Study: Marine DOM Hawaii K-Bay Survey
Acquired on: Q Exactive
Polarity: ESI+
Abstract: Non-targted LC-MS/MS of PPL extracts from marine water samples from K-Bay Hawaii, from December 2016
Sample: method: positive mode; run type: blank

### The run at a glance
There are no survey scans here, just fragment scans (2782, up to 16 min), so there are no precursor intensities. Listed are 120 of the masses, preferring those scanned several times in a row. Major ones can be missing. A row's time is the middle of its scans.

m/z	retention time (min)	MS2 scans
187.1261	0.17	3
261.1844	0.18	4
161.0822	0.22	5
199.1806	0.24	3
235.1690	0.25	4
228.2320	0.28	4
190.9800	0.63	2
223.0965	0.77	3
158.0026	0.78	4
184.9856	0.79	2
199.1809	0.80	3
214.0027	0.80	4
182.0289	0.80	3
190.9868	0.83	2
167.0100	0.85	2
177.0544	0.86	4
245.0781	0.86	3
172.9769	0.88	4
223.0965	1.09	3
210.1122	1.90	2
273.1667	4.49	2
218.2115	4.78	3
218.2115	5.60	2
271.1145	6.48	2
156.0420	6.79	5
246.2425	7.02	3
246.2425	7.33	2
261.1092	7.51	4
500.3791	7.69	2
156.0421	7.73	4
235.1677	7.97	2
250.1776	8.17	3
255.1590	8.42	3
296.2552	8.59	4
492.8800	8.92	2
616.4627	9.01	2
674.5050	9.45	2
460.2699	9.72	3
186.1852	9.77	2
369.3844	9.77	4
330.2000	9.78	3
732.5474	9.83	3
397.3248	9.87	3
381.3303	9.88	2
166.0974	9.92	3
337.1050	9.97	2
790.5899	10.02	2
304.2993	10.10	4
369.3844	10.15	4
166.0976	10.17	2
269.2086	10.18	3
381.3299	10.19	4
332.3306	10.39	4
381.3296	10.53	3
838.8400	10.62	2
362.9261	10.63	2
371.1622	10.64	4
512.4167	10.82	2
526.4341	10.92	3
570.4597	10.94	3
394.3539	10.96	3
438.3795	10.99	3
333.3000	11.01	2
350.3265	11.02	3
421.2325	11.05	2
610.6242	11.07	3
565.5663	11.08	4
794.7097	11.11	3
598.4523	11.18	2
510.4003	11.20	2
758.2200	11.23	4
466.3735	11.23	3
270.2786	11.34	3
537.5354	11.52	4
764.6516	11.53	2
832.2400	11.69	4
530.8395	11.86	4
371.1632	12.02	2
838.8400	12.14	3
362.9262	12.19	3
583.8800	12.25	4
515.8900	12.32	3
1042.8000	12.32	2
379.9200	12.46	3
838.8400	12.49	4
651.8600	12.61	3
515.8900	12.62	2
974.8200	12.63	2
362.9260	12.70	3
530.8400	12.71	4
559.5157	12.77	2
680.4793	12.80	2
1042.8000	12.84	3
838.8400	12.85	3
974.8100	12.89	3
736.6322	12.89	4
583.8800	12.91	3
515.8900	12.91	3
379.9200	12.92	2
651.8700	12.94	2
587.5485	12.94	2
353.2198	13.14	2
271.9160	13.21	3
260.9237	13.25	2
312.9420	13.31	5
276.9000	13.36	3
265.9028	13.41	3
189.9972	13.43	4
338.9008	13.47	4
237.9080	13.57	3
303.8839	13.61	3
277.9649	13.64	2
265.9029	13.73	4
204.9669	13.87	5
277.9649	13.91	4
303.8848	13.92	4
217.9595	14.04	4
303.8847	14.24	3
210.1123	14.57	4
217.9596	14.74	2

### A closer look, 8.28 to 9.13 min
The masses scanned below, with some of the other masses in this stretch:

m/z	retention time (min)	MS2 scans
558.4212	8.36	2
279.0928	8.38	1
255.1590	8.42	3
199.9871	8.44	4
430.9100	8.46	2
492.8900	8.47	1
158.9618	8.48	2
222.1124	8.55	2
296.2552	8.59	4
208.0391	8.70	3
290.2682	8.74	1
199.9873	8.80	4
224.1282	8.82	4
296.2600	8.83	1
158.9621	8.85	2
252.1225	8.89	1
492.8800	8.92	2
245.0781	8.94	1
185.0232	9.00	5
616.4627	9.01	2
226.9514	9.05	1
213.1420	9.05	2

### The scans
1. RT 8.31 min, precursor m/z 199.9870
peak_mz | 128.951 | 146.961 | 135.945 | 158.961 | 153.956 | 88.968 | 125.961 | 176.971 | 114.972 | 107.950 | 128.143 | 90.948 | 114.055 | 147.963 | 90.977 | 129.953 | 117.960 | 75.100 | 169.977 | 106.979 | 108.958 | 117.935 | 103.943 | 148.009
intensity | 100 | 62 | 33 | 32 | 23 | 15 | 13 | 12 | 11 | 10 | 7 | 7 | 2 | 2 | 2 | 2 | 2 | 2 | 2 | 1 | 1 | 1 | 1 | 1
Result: Likely inorganic or metal-containing ion.

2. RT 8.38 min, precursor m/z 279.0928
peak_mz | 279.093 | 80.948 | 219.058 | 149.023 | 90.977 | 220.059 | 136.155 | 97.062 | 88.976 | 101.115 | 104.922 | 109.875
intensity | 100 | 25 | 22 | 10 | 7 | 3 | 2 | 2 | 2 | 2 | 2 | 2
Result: Ion formula probably C18H16OP+. This scan alone may not settle the call.

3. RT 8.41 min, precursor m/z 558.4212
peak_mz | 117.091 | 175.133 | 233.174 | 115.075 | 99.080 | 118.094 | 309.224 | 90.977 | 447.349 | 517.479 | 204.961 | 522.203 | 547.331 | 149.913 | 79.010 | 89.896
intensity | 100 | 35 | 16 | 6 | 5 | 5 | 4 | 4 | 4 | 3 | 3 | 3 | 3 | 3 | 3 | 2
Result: Tentatively PPG (9), CC(O)COC(C)COC(C)COC(C)COC(C)COC(C)COC(C)COC(C)COC(C)CO (C27H56O10, [M+NH4]+). Likely class: Organooxygen compounds.
Possible structures for C27H56O10 [M+NH4]+ (probability):
PPG (9), CC(O)COC(C)COC(C)COC(C)COC(C)COC(C)COC(C)COC(C)COC(C)CO 0.66
none of these 0.34
Annotated peaks:
99.080: C6H11O+
115.075: C6H11O2+
117.091: C6H13O2+
175.133: C9H19O3+
233.174: C12H25O4+

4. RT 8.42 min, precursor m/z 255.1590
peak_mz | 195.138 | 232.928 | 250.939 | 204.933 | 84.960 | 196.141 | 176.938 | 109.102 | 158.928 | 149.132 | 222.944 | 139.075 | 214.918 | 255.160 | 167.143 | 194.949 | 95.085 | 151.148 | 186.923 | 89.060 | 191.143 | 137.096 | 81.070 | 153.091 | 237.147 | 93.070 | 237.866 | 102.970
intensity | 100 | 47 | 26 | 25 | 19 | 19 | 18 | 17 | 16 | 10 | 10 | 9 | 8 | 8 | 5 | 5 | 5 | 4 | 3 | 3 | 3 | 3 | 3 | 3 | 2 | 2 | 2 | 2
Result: Composition C14H23O4+; not identified further. This scan alone may not settle the call. Some main peaks are unassigned, so the spectrum may be mixed.

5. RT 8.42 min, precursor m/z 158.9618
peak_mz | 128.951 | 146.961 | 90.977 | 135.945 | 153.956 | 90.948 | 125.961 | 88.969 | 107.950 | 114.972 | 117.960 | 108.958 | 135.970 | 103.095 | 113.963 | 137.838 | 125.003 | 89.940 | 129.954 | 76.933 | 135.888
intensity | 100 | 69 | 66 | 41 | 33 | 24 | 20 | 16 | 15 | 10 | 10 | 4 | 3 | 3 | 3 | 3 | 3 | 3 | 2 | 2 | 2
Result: Likely salt cluster ion.

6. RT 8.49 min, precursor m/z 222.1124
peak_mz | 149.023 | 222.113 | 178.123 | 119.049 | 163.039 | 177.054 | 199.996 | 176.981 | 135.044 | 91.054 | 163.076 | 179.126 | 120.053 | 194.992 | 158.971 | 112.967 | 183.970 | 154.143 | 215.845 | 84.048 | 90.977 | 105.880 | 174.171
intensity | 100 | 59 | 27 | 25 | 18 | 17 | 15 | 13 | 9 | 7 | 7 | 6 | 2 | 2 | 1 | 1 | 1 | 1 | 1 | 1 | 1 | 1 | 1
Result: Ion formula probably C12H16NO3+.
Annotated peaks:
91.054: C7H7+
119.049: C8H7O+
135.044: C8H7O2+
149.023: C8H5O3+
163.039: C9H7O3+
163.076: C10H11O2+
177.054: C10H9O3+
178.123: C11H16NO+
222.113: C12H16NO3+ precursor

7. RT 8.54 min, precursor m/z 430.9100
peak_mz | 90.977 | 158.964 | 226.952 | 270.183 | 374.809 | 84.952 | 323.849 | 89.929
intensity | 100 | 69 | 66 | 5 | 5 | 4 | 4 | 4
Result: Likely salt cluster ion.

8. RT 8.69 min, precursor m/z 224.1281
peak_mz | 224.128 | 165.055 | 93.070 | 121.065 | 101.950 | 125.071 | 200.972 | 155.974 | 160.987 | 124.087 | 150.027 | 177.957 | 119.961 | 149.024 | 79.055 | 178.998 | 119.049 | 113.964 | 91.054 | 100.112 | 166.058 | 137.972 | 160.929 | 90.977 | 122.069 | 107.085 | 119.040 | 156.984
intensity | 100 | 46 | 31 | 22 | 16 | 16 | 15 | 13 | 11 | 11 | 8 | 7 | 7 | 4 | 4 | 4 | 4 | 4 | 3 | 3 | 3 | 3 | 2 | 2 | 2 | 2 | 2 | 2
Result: Composition C12H18NO3+; not identified further.

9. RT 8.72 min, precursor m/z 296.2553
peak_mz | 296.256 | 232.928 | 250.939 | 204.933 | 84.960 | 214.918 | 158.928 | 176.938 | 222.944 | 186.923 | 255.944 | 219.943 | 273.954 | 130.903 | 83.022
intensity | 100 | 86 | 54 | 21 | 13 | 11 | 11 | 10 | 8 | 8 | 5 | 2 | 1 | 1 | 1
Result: Likely inorganic or metal-containing ion.

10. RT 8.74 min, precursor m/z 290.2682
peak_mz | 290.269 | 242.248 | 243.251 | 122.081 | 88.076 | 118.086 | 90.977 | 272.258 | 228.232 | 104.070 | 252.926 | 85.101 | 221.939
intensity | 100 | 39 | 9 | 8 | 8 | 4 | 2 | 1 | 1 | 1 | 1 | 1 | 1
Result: Ion C16H36NO3+, likely [M+H]+ of C16H35NO3; structure open. Likely class: Organonitrogen compounds.
Possible structures for C16H35NO3 [M+H]+ (probability):
N,N-bis(2-hydroxyethyl)dodecan-1-amine oxide, CCCCCCCCCCCC[N+]([O-])(CCO)CCO 0.46
none of these 0.54
Annotated peaks:
88.076: C4H10NO+
118.086: C5H12NO2+
122.081: C4H12NO3+
242.248: C15H32NO+
290.269: C16H36NO3+ precursor

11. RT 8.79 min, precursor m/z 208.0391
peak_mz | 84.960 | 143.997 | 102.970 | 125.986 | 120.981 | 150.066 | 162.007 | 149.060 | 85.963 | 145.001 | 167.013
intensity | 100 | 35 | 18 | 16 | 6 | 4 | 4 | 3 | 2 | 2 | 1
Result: Likely calcium adduct ion: CaC7H10N3O2+.

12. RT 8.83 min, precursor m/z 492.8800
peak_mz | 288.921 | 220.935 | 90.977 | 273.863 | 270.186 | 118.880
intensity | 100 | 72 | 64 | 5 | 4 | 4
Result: Likely inorganic or metal-containing ion.

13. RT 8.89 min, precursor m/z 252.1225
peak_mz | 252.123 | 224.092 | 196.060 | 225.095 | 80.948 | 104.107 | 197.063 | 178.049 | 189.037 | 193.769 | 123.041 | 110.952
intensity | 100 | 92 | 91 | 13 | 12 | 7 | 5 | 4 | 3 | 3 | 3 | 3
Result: [M+H]+ of C13H17NO4, probably CCOC(=O)c1cc(C(=O)OCC)c(C)nc1C.
Possible structures for C13H17NO4 [M+H]+ (probability):
CCOC(=O)c1cc(C(=O)OCC)c(C)nc1C 0.72
diethyl 2-ethylpyridine-3,5-dicarboxylate, CCOC(=O)c1cnc(CC)c(C(=O)OCC)c1 0.08
none of these 0.20
Annotated peaks:
104.107: C5H14NO+
178.049: C9H8NO3+
196.060: C9H10NO4+
224.092: C11H14NO4+
252.123: C13H18NO4+ precursor

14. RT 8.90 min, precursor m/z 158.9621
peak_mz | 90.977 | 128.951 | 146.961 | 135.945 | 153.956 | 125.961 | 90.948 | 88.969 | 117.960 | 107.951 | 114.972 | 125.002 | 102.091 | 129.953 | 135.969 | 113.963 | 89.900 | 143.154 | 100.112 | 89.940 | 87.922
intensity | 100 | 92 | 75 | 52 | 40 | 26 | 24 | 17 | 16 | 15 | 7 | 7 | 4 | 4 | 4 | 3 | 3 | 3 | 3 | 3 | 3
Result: Likely salt cluster ion.

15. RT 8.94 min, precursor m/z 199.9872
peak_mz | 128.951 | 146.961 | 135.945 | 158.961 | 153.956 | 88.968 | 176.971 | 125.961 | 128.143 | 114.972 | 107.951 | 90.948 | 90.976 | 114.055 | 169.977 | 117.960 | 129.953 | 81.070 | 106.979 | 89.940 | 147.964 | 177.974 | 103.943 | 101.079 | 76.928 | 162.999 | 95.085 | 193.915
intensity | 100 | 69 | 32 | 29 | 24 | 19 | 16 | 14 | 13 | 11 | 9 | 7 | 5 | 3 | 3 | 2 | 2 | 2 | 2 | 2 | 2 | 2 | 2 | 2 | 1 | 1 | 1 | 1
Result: Likely inorganic or metal-containing ion.

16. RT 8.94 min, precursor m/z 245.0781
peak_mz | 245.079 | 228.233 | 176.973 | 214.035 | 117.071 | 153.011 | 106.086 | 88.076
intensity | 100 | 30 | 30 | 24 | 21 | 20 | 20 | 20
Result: Composition C12H14NaO4+; not identified further. This scan alone may not settle the call.

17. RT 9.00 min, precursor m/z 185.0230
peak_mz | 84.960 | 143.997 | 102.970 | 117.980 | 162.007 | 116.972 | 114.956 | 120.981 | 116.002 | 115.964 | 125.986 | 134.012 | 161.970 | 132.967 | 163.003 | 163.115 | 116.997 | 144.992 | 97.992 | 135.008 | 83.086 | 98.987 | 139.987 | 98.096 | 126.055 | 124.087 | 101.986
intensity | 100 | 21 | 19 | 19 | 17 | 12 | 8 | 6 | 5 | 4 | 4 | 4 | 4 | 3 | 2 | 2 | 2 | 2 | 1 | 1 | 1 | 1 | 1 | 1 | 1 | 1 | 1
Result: Likely inorganic or metal-containing ion.

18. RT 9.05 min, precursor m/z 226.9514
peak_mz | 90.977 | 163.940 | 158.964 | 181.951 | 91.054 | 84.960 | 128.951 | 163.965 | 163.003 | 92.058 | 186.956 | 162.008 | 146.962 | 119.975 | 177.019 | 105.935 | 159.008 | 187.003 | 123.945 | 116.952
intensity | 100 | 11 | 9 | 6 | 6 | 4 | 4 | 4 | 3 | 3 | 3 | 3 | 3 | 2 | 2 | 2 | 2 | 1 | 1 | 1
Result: Likely salt cluster ion.

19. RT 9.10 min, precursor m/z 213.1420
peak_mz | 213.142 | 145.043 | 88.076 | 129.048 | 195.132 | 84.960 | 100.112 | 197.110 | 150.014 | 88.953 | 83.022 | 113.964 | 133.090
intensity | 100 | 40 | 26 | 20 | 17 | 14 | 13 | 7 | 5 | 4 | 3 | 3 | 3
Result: Neutral losses: H2O to 195.132. No confident formula. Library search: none.

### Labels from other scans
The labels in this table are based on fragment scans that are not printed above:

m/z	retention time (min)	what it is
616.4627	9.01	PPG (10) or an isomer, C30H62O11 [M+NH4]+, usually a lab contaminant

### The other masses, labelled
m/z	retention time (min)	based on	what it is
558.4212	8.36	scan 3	tentatively PPG (9), C27H56O10 [M+NH4]+, usually a lab contaminant
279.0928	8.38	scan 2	tentatively C18H16OP+
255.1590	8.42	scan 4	probably C14H23O4+ (the spectrum may be mixed)
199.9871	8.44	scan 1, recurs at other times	probably an inorganic or metal-containing ion (perhaps background, or a peak's tail)
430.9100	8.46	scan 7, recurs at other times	probably a salt cluster ion (perhaps background, or a peak's tail)
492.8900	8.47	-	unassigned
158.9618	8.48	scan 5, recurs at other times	probably a salt cluster ion (perhaps background, or a peak's tail)
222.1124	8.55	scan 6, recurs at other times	tentatively C12H16NO3+ (perhaps background, or a peak's tail)
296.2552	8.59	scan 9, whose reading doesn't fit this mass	unassigned
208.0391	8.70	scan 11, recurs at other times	probably a calcium adduct ion (perhaps background, or a peak's tail)
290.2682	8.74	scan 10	probably C16H35NO3 [M+H]+
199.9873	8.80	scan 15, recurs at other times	probably an inorganic or metal-containing ion (perhaps background, or a peak's tail)
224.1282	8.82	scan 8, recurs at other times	probably C12H18NO3+ (perhaps background, or a peak's tail)
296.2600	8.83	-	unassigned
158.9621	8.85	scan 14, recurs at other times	probably a salt cluster ion (perhaps background, or a peak's tail)
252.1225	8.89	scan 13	likely CCOC(=O)c1cc(C(=O)OCC)c(C)nc1C, C13H17NO4 [M+H]+
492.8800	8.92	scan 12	probably an inorganic or metal-containing ion
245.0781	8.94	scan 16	probably C12H14NaO4+
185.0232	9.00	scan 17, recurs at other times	probably an inorganic or metal-containing ion (perhaps background, or a peak's tail)
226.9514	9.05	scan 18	probably a salt cluster ion
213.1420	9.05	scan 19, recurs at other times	unassigned (perhaps background, or a peak's tail)